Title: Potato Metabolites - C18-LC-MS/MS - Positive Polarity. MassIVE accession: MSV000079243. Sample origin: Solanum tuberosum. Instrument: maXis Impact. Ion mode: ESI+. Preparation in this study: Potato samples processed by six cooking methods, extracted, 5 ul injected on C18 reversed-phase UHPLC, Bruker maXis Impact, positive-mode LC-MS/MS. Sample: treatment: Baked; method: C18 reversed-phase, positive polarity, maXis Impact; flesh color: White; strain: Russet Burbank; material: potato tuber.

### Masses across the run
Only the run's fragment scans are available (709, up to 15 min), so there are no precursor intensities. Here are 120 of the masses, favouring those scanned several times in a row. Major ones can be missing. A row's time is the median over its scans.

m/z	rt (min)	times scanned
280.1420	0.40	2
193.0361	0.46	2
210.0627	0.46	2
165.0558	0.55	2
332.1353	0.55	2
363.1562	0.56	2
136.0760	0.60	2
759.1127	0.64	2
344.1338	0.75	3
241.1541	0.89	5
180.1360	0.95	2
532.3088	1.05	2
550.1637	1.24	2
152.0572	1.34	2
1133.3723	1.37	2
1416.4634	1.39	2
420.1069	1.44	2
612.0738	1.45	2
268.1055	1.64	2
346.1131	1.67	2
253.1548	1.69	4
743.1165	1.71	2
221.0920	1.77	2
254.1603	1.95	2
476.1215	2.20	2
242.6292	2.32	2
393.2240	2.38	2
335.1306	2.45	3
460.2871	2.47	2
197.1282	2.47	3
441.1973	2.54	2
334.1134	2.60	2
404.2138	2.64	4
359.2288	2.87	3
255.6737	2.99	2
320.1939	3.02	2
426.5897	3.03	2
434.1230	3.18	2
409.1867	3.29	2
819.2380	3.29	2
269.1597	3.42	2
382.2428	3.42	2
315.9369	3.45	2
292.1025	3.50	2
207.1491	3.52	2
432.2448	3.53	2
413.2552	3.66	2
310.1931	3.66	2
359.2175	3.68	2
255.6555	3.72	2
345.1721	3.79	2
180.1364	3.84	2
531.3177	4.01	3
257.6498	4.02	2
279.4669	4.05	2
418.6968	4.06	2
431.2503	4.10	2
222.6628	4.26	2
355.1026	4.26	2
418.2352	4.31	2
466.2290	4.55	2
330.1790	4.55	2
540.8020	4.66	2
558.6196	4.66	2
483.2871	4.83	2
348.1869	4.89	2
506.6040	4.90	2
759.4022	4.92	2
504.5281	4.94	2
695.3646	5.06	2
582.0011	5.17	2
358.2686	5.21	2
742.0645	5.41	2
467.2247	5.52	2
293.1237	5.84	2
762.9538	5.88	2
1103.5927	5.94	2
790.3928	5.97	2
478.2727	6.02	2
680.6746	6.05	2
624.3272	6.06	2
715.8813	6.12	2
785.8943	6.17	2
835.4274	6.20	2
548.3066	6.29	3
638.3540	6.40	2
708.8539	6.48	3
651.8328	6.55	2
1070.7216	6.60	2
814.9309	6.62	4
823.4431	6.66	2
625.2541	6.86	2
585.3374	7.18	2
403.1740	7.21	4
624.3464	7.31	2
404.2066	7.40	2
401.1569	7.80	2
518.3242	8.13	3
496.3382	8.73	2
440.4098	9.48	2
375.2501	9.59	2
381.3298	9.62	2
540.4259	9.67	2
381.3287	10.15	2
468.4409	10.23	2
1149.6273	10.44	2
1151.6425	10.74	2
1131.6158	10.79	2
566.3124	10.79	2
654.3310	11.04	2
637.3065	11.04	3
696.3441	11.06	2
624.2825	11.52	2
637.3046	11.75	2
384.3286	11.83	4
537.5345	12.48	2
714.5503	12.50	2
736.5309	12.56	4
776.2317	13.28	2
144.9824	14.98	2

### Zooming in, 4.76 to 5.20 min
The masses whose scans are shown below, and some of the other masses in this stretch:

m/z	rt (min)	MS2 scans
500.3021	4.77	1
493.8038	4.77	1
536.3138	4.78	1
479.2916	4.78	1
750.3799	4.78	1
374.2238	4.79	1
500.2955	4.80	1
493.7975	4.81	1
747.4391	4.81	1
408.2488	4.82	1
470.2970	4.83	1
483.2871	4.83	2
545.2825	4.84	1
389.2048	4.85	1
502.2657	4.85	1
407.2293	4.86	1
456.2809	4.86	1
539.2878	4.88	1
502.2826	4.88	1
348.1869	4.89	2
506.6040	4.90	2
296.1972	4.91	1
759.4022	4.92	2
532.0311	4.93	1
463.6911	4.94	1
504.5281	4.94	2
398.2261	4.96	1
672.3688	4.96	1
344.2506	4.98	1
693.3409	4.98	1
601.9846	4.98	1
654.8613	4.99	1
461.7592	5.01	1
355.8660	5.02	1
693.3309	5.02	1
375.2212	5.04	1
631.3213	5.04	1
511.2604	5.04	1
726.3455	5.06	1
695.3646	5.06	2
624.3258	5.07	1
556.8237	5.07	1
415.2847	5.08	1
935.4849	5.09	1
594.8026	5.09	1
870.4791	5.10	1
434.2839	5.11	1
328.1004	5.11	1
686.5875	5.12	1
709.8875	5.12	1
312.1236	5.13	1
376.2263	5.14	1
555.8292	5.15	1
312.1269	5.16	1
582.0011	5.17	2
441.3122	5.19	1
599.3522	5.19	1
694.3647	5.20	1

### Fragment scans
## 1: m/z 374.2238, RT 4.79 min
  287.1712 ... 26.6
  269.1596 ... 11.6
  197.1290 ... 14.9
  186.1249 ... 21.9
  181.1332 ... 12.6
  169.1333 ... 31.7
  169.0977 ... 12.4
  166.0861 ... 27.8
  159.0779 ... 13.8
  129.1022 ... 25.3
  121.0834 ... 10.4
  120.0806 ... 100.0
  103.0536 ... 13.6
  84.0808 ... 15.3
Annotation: By mass alone: 103.0536 C8H7+, 84.0808 C5H10N+. No formula scored well. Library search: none.

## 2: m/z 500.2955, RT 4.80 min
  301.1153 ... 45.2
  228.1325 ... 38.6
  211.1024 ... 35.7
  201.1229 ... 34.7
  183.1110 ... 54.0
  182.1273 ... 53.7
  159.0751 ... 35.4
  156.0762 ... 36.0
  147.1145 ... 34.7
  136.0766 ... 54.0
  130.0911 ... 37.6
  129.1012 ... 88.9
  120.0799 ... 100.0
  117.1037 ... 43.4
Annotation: By mass alone: 156.0762 C6H10N3O2+, 136.0766 C8H10NO+. No formula scored well. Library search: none.

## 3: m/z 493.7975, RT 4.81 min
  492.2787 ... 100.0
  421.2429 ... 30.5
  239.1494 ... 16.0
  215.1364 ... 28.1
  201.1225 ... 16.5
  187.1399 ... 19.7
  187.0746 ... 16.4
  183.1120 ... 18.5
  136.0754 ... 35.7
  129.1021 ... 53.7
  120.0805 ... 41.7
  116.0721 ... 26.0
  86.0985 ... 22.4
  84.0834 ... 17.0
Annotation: No formula scored well. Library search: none.

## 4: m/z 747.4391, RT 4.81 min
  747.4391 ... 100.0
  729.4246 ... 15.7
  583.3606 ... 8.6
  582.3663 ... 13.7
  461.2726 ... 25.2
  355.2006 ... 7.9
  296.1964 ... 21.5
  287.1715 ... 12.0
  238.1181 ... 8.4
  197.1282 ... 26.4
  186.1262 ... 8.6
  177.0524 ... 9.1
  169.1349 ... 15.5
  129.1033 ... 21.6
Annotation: Ion C36H59N8O9+, likely [M+H]+ of C36H58N8O9; structure open. (p = 0.86). Class: Carboxylic acids and derivatives. This scan alone may not settle the call.
Fragment ions: 177.0524: C6H5N6O+ | 197.1282: C10H17N2O2+ | 238.1181: C11H16N3O3+ | 296.1964: C15H26N3O3+ | 729.4246: C36H57N8O8+ | 747.4391: C36H59N8O9+ precursor

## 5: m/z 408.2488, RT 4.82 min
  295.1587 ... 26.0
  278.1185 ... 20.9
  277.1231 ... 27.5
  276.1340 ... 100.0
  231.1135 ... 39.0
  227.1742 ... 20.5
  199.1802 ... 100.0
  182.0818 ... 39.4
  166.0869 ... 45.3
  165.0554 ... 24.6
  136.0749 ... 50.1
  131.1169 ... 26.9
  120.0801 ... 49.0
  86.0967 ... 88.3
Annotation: Ion C21H34N3O5+, likely [M+H]+ of C21H33N3O5; structure open. (p = 0.75).
Fragment ions: 86.0967: C5H12N+ | 131.1169: C6H15N2O+ | 136.0749: C8H10NO+ | 165.0554: C9H9O3+ | 166.0869: C9H12NO2+ | 182.0818: C9H12NO3+ | 199.1802: C11H23N2O+ | 227.1742: C12H23N2O2+ | 231.1135: C13H15N2O2+ | 276.1340: C14H18N3O3+

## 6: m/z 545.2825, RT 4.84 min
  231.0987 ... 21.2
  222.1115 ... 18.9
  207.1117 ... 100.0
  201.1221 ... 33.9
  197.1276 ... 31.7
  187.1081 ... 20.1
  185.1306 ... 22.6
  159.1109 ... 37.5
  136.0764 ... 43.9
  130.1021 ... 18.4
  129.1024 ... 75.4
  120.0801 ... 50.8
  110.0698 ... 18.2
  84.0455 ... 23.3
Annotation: By mass alone: 136.0764 C8H10NO+. No formula scored well. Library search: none.

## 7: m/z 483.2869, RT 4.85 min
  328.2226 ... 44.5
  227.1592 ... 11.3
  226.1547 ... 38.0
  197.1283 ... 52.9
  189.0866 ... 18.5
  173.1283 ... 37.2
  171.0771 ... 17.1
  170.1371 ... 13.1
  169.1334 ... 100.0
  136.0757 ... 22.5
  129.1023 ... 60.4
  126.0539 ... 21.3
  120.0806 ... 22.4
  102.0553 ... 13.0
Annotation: By mass alone: 102.0553 C4H8NO2+. No formula scored well. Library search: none.

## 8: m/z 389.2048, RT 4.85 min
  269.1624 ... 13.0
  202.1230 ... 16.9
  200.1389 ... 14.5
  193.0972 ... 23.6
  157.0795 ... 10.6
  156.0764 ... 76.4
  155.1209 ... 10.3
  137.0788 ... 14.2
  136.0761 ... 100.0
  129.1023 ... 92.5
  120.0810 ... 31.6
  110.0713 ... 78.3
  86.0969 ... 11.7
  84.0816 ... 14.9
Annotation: Ion formula probably C16H29N4O7+. The call may need more than this one scan. (p = 0.57).
Fragment ions: 84.0816: C5H10N+ | 86.0969: C5H12N+ | 110.0713: C5H8N3+ | 136.0761: C8H10NO+ | 156.0764: C6H10N3O2+ | 193.0972: C10H13N2O2+ | 200.1389: C9H18N3O2+ | 202.1230: C13H16NO+

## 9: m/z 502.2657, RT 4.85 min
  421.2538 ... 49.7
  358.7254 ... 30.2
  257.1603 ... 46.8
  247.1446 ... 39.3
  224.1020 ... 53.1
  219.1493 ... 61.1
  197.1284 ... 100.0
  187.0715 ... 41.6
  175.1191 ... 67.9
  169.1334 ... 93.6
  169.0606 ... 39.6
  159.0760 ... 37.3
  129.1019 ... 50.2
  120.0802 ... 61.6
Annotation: By mass alone: 159.0760 C6H11N2O3+. No formula scored well. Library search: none.

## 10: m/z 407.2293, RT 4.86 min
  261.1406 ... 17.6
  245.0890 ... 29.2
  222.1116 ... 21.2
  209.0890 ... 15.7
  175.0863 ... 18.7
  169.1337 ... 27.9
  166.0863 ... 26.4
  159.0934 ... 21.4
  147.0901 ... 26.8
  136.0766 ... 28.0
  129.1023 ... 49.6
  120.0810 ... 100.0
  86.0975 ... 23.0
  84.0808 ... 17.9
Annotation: Ion C20H31N4O5+, likely [M+H]+ of C20H30N4O5; structure open. This scan alone may not settle the call. (p = 0.87).
Fragment ions: 84.0808: C5H10N+ | 136.0766: C8H10NO+ | 166.0863: C9H12NO2+ | 169.1337: C9H17N2O+ | 175.0863: C10H11N2O+ | 209.0890: C5H13N4O5+ | 222.1116: C12H16NO3+ | 245.0890: C8H13N4O5+
Structure candidates for C20H30N4O5 [M+H]+, most likely first: Leu-Gln-Phe, CC(C)CC(N)C(=O)NC(CCC(N)=O)C(=O)NC(Cc1ccccc1)C(=O)O, p=6% | Ile-Gln-Phe, CCC(C)C(N)C(=O)NC(CCC(N)=O)C(=O)NC(Cc1ccccc1)C(=O)O, p=5% | other, p=89%

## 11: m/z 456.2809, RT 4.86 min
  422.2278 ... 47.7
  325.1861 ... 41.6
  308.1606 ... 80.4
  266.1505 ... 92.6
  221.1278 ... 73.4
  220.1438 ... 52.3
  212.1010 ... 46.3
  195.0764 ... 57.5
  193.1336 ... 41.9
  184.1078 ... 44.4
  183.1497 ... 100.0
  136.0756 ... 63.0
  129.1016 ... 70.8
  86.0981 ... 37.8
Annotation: Ion C21H38N5O6+, likely [M+H]+ of C21H37N5O6; structure open. (p = 0.96).
Fragment ions: 136.0756: C8H10NO+ | 183.1497: C10H19N2O+ | 184.1078: C8H14N3O2+ | 193.1336: C11H17N2O+ | 195.0764: C9H11N2O3+ | 220.1438: C12H18N3O+ | 221.1278: C12H17N2O2+ | 266.1505: C13H20N3O3+ | 308.1606: C15H22N3O4+ | 325.1861: C15H25N4O4+
Structure candidates for C21H37N5O6 [M+H]+, most likely first: CC(C)CC(NC(=O)C(CC(C)C)NC(=O)C1CCCN1C(=O)C(N)CC(N)=O)C(=O)O (in silico), p=6% | CCC(C)C(NC(=O)C(CC(C)C)NC(=O)C1CCCN1C(=O)C(N)CC(N)=O)C(=O)O (in silico), p=4% | CCC(C)C(NC(=O)C1CCCN1C(=O)C(N)CC(N)=O)C(=O)NC(CC(C)C)C(=O)O (in silico), p=3% | other, p=87%

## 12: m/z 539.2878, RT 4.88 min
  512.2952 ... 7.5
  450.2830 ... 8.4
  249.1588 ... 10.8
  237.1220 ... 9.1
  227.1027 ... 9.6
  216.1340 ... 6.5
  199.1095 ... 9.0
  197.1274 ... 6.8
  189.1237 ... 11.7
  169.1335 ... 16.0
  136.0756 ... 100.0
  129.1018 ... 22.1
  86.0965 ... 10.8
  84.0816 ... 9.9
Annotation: By mass alone: 86.0965 C5H12N+, 84.0816 C5H10N+. No formula scored well. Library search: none.

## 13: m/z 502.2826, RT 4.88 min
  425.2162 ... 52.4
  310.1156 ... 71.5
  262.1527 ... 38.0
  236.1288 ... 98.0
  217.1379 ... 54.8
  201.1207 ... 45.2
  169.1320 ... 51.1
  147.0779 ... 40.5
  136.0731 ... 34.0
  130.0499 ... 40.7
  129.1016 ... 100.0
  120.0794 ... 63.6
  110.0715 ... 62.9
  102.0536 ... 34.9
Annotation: By mass alone: 130.0499 C5H8NO3+. No formula scored well. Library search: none.

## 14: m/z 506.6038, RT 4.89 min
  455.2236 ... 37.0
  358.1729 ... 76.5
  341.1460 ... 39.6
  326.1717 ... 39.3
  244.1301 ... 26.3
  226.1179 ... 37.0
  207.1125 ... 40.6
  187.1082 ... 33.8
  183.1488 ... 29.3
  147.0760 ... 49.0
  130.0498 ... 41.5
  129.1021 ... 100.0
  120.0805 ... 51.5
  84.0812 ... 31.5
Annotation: By mass alone: 147.0760 C5H11N2O3+, 130.0498 C5H8NO3+, 84.0812 C5H10N+. No formula scored well. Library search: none.

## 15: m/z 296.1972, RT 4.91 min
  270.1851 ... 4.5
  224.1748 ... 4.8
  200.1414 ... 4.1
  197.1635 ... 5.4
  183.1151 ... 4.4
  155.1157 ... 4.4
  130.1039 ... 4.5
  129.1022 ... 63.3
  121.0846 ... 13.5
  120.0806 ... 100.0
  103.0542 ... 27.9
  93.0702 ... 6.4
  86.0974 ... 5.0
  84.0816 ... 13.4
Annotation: Ion formula probably C15H26N3O3+. This scan alone may not settle the call. (p = 0.81).
Fragment ions: 84.0816: C5H10N+ | 86.0974: C5H12N+ | 93.0702: C7H9+ | 103.0542: C8H7+ | 197.1635: C11H21N2O+ | 224.1748: C12H22N3O+

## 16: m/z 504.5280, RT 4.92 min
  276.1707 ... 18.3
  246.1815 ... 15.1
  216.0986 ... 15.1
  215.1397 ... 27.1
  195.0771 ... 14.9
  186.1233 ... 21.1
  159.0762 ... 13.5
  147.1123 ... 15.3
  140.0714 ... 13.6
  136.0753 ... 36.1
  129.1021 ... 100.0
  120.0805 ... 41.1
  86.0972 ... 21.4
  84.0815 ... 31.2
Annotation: By mass alone: 147.1123 C6H15N2O2+, 140.0714 C7H10NO2+, 86.0972 C5H12N+, 84.0815 C5H10N+. No formula scored well. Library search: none.

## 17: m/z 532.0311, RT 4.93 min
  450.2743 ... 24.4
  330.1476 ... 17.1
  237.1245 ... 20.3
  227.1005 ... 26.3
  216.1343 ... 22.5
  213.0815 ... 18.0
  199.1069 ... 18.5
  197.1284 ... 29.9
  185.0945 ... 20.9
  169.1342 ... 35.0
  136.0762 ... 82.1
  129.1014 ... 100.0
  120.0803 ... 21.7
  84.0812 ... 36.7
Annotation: By mass alone: 169.1342 C9H17N2O+, 136.0762 C8H10NO+, 84.0812 C5H10N+. No formula scored well. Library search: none.

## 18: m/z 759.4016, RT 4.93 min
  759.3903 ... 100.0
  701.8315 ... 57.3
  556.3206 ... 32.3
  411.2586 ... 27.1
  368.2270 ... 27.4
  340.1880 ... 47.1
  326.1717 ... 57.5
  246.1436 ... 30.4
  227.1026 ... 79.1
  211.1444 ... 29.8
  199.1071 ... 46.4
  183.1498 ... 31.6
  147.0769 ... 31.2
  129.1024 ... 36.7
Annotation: Losses from the precursor: C8H13NO5 to 556.3206. No formula scored well. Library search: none.

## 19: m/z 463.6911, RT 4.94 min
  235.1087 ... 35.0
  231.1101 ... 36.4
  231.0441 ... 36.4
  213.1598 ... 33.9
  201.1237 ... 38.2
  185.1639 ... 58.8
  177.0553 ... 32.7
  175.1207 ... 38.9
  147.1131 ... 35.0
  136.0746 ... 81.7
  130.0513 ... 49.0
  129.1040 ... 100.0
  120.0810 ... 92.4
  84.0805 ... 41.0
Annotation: By mass alone: 84.0805 C5H10N+. No formula scored well. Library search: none.

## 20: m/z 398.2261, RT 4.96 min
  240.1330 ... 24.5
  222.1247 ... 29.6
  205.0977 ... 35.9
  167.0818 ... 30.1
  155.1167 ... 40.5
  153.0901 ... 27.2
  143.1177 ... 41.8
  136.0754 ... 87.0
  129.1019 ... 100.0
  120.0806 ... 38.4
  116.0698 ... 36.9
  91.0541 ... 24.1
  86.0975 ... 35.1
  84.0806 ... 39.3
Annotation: By mass alone: 116.0698 C5H10NO2+, 91.0541 C7H7+, 86.0975 C5H12N+, 84.0806 C5H10N+. No formula scored well. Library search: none.

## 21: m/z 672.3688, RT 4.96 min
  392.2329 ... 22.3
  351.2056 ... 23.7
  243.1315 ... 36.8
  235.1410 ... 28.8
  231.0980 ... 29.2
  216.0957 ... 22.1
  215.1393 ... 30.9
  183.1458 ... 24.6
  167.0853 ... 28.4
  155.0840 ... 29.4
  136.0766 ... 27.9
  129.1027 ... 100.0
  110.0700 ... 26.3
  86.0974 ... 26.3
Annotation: By mass alone: 136.0766 C8H10NO+, 86.0974 C5H12N+. No formula scored well. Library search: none.

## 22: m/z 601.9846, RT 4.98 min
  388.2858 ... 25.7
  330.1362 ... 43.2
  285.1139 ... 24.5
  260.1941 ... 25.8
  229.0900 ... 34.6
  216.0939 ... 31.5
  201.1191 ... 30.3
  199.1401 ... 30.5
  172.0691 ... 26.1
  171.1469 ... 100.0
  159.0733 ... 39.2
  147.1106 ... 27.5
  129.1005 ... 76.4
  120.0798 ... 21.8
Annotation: No formula scored well. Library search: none.

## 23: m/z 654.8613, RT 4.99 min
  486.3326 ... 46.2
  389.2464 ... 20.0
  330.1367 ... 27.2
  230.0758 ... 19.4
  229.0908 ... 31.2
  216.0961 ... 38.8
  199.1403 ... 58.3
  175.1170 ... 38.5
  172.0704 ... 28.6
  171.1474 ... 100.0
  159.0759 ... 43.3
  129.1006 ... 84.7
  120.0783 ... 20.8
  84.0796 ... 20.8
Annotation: By mass alone: 172.0704 C6H10N3O3+, 159.0759 C6H11N2O3+, 84.0796 C5H10N+. No formula scored well. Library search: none.

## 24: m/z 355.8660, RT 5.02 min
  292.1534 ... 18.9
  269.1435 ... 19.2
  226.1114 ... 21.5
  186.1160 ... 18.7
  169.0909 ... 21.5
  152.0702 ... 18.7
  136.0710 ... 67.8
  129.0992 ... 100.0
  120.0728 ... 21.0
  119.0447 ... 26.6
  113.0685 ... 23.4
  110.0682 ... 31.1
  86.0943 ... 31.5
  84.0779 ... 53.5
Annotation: No formula scored well. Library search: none.

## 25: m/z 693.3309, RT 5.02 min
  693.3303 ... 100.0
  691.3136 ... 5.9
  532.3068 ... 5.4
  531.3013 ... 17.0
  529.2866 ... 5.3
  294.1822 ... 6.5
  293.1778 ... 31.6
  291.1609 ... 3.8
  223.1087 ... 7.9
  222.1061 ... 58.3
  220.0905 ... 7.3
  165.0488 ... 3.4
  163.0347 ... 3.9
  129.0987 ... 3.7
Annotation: Tentative formulas, best first: C37H49N4O7S+, score 0.08. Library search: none.

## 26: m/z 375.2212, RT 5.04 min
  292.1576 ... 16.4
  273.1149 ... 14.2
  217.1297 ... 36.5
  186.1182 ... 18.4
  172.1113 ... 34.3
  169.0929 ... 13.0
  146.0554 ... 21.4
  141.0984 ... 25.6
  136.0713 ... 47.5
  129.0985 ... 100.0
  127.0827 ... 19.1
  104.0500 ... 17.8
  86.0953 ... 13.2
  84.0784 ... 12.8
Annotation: By mass alone: 104.0500 C7H6N+, 86.0953 C5H12N+. No formula scored well. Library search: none.

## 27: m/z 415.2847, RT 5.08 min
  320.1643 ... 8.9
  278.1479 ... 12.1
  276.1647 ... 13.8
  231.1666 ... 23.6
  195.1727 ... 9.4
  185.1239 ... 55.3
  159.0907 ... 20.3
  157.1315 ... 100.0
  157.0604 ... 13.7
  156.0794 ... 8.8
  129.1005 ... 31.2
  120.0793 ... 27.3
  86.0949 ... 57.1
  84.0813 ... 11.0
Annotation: By mass alone: 157.0604 C6H9N2O3+, 84.0813 C5H10N+. No formula scored well. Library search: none.

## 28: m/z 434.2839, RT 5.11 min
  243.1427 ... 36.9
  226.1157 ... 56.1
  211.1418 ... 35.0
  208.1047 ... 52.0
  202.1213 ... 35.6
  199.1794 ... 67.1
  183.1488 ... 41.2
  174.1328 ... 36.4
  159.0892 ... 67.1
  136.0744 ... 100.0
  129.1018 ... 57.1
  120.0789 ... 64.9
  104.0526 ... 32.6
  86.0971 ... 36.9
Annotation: By mass alone: 86.0971 C5H12N+. No formula scored well. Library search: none.

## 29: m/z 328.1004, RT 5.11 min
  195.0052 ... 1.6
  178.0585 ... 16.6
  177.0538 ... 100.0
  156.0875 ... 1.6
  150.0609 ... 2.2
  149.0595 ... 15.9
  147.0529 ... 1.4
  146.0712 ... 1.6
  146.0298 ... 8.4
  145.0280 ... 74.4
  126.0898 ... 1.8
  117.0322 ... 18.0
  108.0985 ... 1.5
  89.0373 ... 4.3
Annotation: Ion formula probably C14H18NO8+. This scan alone may not settle the call. (p = 0.51).
Fragment ions: 145.0280: C9H5O2+ | 149.0595: C9H9O2+ | 177.0538: C10H9O3+
Structure candidates for C14H14O8 [M+NH4]+, most likely first: COc1cc(C=CC(=O)OC(=O)C(O)CC(=O)O)ccc1O, p=7% | feruloyl malate, COc1cc(C=CC(=O)OC(CC(=O)O)C(=O)O)ccc1O, p=3% | other, p=90%

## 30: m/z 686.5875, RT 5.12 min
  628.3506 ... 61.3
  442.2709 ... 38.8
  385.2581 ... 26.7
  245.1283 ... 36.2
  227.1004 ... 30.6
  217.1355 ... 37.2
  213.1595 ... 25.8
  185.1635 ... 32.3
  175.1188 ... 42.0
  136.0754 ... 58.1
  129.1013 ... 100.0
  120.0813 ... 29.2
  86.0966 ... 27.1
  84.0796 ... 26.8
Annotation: By mass alone: 86.0966 C5H12N+. No formula scored well. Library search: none.

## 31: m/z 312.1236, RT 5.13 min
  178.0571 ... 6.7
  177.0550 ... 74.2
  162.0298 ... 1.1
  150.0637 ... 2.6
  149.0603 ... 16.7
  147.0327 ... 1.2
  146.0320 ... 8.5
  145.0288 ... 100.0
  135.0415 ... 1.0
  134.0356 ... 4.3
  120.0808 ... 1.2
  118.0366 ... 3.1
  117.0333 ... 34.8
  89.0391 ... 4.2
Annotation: Ion formula C18H18NO4+; adduct and structure open. (p = 1.00).
Fragment ions: 89.0391: C7H5+ | 117.0333: C8H5O+ | 145.0288: C9H5O2+ | 149.0603: C9H9O2+ | 177.0550: C10H9O3+

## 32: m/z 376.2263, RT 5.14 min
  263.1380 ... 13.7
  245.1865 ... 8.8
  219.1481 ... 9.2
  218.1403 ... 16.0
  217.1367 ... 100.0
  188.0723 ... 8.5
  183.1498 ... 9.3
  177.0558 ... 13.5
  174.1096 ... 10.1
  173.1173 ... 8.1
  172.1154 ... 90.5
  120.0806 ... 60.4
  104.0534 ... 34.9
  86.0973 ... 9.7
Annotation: Ion formula probably C17H34N3O4S+. (p = 0.51).
Fragment ions: 86.0973: C5H12N+ | 104.0534: C4H10NS+ | 172.1154: C9H18NS+ | 183.1498: C10H19N2O+ | 217.1367: C10H21N2OS+ | 245.1865: C12H25N2O3+
Structure candidates for C17H33N3O4S [M+H]+, most likely first: Met-Leu-Leu, CSCCC(N)C(=O)NC(CC(C)C)C(=O)NC(CC(C)C)C(=O)O, p=8% | Met-Ile-Leu, CCC(C)C(NC(=O)C(N)CCSC)C(=O)NC(CC(C)C)C(=O)O, p=6% | other, p=86%

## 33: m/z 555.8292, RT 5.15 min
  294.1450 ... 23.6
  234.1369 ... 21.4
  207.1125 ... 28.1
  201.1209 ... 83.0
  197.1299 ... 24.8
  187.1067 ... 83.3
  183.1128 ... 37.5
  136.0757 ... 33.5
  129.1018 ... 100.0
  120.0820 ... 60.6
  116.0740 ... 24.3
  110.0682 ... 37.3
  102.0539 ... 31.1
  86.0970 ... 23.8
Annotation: By mass alone: 102.0539 C4H8NO2+, 86.0970 C5H12N+. No formula scored well. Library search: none.

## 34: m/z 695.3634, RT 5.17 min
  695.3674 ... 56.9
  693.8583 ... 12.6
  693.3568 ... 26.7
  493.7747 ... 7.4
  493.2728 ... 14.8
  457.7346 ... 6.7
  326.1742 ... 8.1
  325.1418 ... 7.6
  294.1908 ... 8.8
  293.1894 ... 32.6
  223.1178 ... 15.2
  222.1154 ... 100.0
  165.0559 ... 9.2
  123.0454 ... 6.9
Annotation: [M+H]+ of C37H50N4O9; a weak lead is NCCCN(CCCCN(CCCNC(=O)CCc1ccc(O)c(O)c1)C(=O)CCc1ccc(O)c(O)c1)C(=O)CCc1ccc(O)c(O)c1 or something close to it. (p = 0.50).
Fragment ions: 222.1154: C15H14N2+• | 293.1894: C21H25O+ | 326.1742: C20H24NO3+ | 695.3674: C37H51N4O9+ precursor
Structure candidates for C37H50N4O9 [M+H]+, most likely first: NCCCN(CCCCN(CCCNC(=O)CCc1ccc(O)c(O)c1)C(=O)CCc1ccc(O)c(O)c1)C(=O)CCc1ccc(O)c(O)c1, p=23% | O=C(CCc1ccc(O)c(O)c1)NCCCNCCCCN(CCCNC(=O)CCc1ccc(O)c(O)c1)C(=O)CCc1ccc(O)c(O)c1 (in silico), p=9% | other, p=68%

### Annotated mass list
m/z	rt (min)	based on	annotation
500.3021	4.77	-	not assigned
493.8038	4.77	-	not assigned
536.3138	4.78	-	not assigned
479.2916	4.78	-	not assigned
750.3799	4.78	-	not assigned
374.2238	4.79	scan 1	not assigned
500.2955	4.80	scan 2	not assigned
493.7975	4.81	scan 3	not assigned
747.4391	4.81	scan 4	probably C36H58N8O9 [M+H]+
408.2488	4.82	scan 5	probably C21H33N3O5 [M+H]+
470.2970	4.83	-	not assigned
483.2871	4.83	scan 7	not assigned
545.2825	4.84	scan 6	not assigned
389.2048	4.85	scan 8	tentatively C16H29N4O7+
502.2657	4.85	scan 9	not assigned
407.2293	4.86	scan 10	probably C20H30N4O5 [M+H]+
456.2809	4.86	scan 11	probably C21H37N5O6 [M+H]+
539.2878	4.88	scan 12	not assigned
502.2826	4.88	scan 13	not assigned
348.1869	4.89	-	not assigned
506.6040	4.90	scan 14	not assigned
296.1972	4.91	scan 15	tentatively C15H26N3O3+
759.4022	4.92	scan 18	not assigned
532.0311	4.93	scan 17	not assigned
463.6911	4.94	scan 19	not assigned
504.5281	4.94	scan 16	not assigned
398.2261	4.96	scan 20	not assigned
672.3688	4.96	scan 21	not assigned
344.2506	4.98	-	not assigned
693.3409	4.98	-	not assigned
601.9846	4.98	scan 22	not assigned
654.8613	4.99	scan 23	not assigned
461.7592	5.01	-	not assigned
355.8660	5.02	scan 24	not assigned
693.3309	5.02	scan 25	not assigned
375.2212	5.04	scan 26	not assigned
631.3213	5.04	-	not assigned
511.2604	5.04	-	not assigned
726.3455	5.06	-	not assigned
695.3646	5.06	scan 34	tentatively NCCCN(CCCCN(CCCNC(=O)CCc1ccc(O)c(O)c1)C(=O)CCc1ccc(O)c(O)c1)C(=O)CCc1ccc(O)c(O)c1 or an isomer, C37H50N4O9 [M+H]+
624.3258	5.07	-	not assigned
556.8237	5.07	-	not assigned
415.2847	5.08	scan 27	not assigned
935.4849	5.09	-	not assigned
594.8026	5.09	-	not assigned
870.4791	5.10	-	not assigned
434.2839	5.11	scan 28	not assigned
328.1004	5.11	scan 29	tentatively C14H18NO8+
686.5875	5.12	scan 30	not assigned
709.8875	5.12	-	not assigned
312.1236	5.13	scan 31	C18H18NO4+
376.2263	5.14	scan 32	tentatively C17H34N3O4S+
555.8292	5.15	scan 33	not assigned
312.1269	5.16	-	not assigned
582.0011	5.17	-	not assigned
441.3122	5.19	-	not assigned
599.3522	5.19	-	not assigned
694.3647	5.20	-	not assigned